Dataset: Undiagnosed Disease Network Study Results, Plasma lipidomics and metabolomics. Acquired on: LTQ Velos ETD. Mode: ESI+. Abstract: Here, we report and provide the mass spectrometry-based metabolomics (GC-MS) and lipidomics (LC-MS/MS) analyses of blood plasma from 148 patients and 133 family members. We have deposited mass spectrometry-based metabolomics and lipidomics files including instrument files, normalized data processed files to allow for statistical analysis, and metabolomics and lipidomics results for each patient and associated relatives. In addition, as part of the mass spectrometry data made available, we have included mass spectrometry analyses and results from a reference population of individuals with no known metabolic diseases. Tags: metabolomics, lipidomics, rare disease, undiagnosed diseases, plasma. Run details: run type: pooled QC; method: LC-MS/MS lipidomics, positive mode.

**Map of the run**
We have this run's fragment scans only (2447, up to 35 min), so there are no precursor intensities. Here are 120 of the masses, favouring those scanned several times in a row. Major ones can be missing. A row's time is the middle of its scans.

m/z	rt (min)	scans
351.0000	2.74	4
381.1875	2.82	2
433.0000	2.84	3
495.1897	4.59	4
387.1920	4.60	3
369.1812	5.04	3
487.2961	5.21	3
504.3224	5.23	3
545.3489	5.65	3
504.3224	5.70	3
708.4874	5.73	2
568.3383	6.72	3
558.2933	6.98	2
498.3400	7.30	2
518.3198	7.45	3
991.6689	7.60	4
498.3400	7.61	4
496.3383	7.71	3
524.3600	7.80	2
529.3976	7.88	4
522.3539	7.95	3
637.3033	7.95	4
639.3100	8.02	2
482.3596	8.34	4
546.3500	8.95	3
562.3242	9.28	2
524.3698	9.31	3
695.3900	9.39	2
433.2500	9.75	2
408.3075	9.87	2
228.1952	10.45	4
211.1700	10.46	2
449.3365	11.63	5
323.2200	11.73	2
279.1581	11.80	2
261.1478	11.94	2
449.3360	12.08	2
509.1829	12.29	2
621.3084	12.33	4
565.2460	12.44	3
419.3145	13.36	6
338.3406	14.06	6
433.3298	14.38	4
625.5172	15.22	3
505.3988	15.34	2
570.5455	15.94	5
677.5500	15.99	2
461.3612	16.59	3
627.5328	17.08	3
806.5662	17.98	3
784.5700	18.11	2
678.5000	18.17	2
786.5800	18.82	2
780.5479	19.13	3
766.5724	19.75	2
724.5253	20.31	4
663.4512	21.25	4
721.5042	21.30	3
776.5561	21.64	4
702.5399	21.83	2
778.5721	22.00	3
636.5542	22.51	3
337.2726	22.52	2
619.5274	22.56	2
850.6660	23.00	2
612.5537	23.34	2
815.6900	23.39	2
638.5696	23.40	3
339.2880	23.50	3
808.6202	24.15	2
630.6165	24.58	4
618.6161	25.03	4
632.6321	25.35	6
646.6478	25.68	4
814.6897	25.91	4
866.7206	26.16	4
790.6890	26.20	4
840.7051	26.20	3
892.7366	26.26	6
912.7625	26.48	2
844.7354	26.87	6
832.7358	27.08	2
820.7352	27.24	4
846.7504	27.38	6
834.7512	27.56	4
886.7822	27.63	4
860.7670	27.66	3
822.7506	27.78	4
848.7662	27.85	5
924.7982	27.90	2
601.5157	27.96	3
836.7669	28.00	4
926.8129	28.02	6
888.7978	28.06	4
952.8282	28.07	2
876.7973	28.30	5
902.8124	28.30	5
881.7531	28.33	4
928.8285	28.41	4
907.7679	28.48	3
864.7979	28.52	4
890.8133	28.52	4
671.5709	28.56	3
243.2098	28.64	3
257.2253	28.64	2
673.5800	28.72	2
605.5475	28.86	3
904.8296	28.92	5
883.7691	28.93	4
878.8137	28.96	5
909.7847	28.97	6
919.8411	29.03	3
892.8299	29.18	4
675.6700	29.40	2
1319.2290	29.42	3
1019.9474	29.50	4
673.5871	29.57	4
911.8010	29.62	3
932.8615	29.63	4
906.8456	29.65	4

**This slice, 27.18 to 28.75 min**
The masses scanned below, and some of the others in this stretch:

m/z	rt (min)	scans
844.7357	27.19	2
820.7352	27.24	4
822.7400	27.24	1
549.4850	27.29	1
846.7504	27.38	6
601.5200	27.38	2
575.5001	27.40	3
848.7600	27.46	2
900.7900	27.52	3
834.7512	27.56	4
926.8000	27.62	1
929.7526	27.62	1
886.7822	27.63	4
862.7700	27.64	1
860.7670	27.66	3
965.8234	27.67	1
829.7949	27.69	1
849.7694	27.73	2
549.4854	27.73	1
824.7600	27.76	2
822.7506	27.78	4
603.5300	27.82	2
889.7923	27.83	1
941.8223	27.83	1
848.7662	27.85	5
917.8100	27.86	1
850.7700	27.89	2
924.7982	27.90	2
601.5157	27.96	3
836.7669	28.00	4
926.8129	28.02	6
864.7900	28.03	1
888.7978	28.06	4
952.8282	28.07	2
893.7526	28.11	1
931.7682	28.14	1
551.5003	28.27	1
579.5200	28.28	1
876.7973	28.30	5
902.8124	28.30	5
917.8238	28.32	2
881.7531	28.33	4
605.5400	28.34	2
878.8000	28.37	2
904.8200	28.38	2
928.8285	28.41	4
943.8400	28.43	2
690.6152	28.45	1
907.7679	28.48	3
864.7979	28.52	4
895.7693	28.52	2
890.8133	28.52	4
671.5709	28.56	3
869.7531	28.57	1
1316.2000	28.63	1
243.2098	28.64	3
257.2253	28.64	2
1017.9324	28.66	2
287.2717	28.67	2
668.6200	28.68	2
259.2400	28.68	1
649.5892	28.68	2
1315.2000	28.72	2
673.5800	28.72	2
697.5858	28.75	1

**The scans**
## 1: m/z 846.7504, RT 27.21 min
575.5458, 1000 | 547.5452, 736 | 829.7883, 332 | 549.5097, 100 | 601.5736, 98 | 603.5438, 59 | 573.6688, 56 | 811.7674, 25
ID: Tentative composition C53H100NO6+. This scan alone may not settle the call.

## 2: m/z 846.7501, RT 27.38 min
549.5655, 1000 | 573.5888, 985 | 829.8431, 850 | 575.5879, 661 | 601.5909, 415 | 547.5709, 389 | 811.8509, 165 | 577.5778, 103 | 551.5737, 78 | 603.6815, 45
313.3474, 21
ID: Tentative composition C53H100NO6+. This scan alone may not settle the call.

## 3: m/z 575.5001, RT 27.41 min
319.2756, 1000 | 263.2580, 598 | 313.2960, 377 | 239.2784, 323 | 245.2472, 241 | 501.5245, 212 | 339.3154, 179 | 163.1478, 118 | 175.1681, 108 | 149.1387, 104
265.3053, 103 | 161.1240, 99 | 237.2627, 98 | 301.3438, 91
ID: Ion formula C37H67O4+; adduct and structure open. This scan alone may not settle the call.

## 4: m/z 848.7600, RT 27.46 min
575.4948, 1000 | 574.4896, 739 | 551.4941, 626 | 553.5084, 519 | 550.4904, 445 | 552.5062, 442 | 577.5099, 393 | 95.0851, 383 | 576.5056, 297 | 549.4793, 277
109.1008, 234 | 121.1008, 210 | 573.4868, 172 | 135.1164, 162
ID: Ion formula C53H100NO6+; adduct and structure open. What was isolated is the M+2 isotope of that ion.

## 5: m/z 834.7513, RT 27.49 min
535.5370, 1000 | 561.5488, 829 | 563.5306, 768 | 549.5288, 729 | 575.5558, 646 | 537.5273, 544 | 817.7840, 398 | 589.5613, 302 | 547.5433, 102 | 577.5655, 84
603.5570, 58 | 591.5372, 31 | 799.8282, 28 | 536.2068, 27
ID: Tentative composition C52H100NO6+. This scan alone may not settle the call.

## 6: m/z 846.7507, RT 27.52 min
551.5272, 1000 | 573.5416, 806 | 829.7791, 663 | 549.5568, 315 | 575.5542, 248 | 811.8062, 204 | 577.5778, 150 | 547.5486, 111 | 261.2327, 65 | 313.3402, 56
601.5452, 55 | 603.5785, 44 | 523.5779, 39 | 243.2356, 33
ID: Tentative composition C53H100NO6+.

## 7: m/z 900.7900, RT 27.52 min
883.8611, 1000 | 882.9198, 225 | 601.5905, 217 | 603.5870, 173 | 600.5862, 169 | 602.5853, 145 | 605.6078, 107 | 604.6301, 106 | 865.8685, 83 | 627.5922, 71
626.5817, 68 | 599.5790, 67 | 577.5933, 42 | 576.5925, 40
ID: Tentative composition C57H104NO6+. What was isolated is the M+2 isotope of that ion.

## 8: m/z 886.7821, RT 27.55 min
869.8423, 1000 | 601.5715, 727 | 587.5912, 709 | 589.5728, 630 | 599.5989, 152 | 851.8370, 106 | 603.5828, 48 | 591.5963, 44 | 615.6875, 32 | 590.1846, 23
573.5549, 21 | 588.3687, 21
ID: Tentative composition C56H104NO6+. This scan alone may not settle the call. Much of the strong signal is not assigned to this ion.

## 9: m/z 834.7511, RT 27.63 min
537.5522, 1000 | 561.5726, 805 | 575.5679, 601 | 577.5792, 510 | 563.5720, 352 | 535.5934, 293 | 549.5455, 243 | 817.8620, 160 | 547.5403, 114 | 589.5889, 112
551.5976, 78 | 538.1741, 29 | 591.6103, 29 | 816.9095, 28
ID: Ion formula C52H100NO6+; adduct and structure open. This scan alone may not settle the call.

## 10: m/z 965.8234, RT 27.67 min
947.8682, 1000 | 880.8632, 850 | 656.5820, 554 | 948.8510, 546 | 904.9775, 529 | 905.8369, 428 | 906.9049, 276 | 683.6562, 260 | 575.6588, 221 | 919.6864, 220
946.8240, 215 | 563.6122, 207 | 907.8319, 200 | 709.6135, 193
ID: Tentative composition C61H109N2O6+. This ion alone may not settle the call.

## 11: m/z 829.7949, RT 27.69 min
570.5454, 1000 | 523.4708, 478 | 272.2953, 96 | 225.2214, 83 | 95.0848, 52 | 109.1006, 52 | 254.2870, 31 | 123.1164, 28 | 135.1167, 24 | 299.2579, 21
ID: Fragments with one fitting formula: 109.1006 C8H13+, 95.0848 C7H11+. Formula: undetermined. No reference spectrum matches.

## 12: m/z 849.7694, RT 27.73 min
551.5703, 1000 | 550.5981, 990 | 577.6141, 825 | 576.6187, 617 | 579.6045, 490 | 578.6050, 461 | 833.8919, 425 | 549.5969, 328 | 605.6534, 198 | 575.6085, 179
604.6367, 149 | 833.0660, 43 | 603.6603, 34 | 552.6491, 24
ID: Tentative composition C53H102NO6+. What was isolated is the M+1 isotope of that ion.

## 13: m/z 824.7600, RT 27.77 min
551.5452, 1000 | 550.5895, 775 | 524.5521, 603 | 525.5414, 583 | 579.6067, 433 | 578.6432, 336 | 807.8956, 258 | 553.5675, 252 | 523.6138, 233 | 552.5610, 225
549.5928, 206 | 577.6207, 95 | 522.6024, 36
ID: Tentative composition C51H100NO6+. What was isolated is the M+2 isotope of that ion.

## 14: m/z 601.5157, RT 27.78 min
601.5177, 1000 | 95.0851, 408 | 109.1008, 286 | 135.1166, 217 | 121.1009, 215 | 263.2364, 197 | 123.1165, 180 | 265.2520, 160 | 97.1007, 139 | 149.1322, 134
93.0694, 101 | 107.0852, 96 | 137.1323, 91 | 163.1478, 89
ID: C39H69O4+; most likely C39H70O5 as [M+H-H2O]+. No structure assigned.

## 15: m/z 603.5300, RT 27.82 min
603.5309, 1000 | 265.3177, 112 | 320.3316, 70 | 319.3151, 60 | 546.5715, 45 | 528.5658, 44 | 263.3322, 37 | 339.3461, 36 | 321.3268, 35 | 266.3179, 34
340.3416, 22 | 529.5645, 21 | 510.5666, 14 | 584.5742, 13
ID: Ion formula C39H71O4+; adduct and structure open. This scan alone may not settle the call.

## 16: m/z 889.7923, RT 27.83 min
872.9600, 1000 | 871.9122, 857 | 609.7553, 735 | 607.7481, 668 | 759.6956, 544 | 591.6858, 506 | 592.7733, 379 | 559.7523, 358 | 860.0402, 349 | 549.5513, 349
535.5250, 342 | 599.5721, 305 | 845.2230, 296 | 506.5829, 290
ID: Ion formula C55H105N2O6+; adduct and structure open. This ion alone may not settle the call.

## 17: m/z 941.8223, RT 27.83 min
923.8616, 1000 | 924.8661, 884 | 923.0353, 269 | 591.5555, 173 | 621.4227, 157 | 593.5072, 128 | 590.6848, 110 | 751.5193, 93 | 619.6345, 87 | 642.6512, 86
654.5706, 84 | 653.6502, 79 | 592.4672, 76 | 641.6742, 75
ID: Ion formula C59H109N2O6+; adduct and structure open. This ion alone may not settle the call.

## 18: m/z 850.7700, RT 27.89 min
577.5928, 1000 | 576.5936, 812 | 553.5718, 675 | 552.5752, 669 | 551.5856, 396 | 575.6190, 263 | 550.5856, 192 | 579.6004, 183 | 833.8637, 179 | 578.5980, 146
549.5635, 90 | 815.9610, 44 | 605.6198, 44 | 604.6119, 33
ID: Tentative composition C53H102NO6+. What was isolated is the M+2 isotope of that ion.

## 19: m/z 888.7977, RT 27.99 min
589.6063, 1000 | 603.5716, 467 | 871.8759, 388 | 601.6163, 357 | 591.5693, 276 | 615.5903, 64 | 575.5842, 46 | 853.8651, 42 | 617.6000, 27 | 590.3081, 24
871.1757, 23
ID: Ion formula C56H106NO6+; adduct and structure open. This scan alone may not settle the call. Much of the strong signal is not assigned to this ion.

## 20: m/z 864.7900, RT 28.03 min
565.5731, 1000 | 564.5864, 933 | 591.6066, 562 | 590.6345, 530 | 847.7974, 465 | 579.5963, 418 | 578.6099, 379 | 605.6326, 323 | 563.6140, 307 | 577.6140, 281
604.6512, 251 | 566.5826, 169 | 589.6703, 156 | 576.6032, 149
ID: Ion formula C54H104NO6+; adduct and structure open. What was isolated is the M+2 isotope of that ion.

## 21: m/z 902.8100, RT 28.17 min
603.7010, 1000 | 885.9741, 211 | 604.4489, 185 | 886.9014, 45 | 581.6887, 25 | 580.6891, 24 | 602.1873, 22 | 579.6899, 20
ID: Tentative composition C57H108NO6+. This scan alone may not settle the call.

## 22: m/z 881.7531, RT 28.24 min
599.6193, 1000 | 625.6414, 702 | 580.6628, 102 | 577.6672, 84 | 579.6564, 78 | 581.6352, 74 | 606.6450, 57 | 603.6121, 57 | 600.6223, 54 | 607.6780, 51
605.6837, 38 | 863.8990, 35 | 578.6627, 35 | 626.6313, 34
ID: Ion formula C55H102NaO6+; adduct and structure open. This scan alone may not settle the call.

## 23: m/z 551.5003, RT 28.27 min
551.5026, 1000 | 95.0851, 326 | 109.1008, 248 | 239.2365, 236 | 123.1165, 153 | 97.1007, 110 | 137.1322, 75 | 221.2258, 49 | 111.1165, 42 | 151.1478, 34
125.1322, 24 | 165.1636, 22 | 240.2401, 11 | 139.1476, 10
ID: Ion formula C35H67O4+; adduct and structure open. Likely class: Glycerolipids.

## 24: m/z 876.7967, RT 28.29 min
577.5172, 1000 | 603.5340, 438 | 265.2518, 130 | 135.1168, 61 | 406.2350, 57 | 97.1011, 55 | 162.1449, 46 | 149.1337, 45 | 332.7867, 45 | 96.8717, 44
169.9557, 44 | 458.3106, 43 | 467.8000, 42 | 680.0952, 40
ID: Level 3: TG 52:2 | C55H102O6 | [M+NH4]+. Sum composition; the individual chains are not resolved.

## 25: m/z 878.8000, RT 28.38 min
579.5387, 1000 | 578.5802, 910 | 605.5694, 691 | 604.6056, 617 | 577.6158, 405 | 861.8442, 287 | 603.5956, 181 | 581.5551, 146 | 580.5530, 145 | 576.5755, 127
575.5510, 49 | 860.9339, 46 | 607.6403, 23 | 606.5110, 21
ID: Tentative composition C55H106NO6+. What was isolated is the M+2 isotope of that ion.

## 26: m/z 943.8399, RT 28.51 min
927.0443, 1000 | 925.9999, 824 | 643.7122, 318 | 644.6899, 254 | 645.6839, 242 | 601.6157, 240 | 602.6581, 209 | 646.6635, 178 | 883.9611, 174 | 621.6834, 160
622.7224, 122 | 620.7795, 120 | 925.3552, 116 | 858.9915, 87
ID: Tentative composition C59H111N2O6+. This ion alone may not settle the call.

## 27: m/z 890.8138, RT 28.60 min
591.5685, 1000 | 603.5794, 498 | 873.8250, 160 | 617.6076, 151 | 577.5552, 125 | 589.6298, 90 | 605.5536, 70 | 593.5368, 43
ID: Tentative composition C56H108NO6+.

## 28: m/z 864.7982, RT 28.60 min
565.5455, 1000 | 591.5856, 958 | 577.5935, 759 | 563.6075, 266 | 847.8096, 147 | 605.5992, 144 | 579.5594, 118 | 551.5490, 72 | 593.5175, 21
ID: Ion formula C54H106NO6+; adduct and structure open. This scan alone may not settle the call.

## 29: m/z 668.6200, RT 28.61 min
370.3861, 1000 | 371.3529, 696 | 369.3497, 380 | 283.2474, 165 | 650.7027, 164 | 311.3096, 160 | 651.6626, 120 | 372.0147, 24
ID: Tentative composition C41H82NO5+. This scan alone may not settle the call.

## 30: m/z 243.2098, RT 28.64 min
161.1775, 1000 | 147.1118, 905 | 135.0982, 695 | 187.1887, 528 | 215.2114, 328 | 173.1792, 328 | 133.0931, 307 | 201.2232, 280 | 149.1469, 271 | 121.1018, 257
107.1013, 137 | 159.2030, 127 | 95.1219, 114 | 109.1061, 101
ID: Ion formula C18H27+; adduct and structure open. This scan alone may not settle the call. Much of the strong signal is not assigned to this ion.

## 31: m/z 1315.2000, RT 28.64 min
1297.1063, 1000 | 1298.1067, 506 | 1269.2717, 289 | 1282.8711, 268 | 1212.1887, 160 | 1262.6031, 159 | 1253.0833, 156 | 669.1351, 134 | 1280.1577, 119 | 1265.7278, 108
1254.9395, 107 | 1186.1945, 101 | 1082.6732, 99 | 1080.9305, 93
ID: Tentative composition C90H156NO4+. This ion alone may not settle the call.

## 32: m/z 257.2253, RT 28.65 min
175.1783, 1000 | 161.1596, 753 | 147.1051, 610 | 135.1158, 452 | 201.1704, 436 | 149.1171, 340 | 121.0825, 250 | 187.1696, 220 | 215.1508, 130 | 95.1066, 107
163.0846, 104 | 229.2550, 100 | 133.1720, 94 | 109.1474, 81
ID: Fragments with one fitting formula: 135.1158 C10H15+. Formula: undetermined. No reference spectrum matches.

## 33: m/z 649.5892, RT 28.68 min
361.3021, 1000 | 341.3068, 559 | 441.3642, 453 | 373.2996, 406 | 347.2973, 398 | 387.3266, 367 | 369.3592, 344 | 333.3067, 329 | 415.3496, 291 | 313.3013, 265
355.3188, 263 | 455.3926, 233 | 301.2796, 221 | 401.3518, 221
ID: Tentative composition C45H77O2+. This scan alone may not settle the call. Much of the strong signal is not assigned to this ion.

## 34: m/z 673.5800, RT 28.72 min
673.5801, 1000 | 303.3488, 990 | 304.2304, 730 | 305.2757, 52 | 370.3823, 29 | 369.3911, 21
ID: Tentative composition C45H76NaO2+. What was isolated is the M+2 isotope of that ion.

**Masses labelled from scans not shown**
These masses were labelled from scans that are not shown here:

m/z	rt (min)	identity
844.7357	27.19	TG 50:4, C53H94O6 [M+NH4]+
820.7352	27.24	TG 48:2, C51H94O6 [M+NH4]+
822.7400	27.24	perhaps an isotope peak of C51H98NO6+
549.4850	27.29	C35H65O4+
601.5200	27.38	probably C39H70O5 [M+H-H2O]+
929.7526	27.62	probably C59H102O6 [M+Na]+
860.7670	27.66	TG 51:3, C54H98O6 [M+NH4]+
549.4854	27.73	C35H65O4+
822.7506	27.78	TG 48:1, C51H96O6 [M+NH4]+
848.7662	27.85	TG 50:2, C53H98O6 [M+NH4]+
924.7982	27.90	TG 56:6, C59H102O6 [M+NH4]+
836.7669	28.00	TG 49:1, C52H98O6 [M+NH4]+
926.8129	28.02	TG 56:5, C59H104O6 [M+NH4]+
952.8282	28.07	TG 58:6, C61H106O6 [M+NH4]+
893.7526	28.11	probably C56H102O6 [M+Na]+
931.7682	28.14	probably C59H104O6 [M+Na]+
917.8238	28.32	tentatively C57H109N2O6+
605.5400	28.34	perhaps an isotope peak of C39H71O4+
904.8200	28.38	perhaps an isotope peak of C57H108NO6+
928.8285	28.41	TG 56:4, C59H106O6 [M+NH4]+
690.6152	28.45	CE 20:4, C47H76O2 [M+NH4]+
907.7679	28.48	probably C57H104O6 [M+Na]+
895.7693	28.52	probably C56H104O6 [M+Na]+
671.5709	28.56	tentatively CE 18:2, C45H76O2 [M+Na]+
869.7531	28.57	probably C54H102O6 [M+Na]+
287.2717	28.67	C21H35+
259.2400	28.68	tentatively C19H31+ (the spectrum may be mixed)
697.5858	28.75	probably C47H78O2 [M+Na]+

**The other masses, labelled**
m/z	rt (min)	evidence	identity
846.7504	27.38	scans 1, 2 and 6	tentatively C53H100NO6+
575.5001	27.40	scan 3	probably C37H67O4+
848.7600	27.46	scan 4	perhaps an isotope peak of C53H100NO6+
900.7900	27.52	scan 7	perhaps an isotope peak of C57H104NO6+
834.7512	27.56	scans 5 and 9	tentatively C52H100NO6+
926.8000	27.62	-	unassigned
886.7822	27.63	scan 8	tentatively C56H104NO6+ (the spectrum may be mixed)
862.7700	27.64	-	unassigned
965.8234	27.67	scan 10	tentatively C61H109N2O6+
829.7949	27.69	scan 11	unassigned
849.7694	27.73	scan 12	perhaps an isotope peak of C53H102NO6+
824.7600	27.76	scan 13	perhaps an isotope peak of C51H100NO6+
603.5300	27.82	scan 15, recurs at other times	probably C39H71O4+ (perhaps background, or a peak's tail)
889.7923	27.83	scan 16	probably C55H105N2O6+
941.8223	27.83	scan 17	probably C59H109N2O6+
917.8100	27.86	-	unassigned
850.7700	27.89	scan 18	perhaps an isotope peak of C53H102NO6+
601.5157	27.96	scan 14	probably C39H70O5 [M+H-H2O]+
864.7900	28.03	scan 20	perhaps an isotope peak of C54H104NO6+
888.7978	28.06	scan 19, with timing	probably [M+NH4]+ of the molecule that gives 893.7526 (C56H102O6)
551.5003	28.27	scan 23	C35H67O4+
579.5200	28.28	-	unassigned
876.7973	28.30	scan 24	TG 52:2, C55H102O6 [M+NH4]+
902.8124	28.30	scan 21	tentatively C57H108NO6+
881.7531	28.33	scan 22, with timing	probably [M+Na]+ of the molecule that gives 876.7973 (TG 52:2)
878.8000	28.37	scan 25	perhaps an isotope peak of C55H106NO6+
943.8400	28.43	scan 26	tentatively C59H111N2O6+
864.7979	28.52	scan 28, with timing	probably [M+NH4]+ of the molecule that gives 869.7531 (C54H102O6)
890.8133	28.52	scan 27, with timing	probably [M+NH4]+ of the molecule that gives 895.7693 (C56H104O6)
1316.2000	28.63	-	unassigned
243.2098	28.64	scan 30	probably C18H27+ (the spectrum may be mixed)
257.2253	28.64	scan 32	unassigned
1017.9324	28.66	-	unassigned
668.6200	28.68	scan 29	tentatively C41H82NO5+
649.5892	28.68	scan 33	tentatively C45H77O2+ (the spectrum may be mixed)
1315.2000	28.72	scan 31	tentatively C90H156NO4+
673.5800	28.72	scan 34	perhaps an isotope peak of C45H76NaO2+

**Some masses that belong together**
- At 28.11 min, 2 masses probably come from one molecule, C56H102O6: 893.7526 [M+Na]+ and 888.7978 [M+NH4]+.
- At 28.30 min, 2 masses probably come from one molecule, TG 52:2 (C55H102O6): 876.7973 [M+NH4]+ and 881.7531 [M+Na]+.
- At 28.52 min, 2 masses probably come from one molecule, C56H104O6: 895.7693 [M+Na]+ and 890.8133 [M+NH4]+.
- At 28.57 min, 2 masses probably come from one molecule, C54H102O6: 869.7531 [M+Na]+ and 864.7979 [M+NH4]+.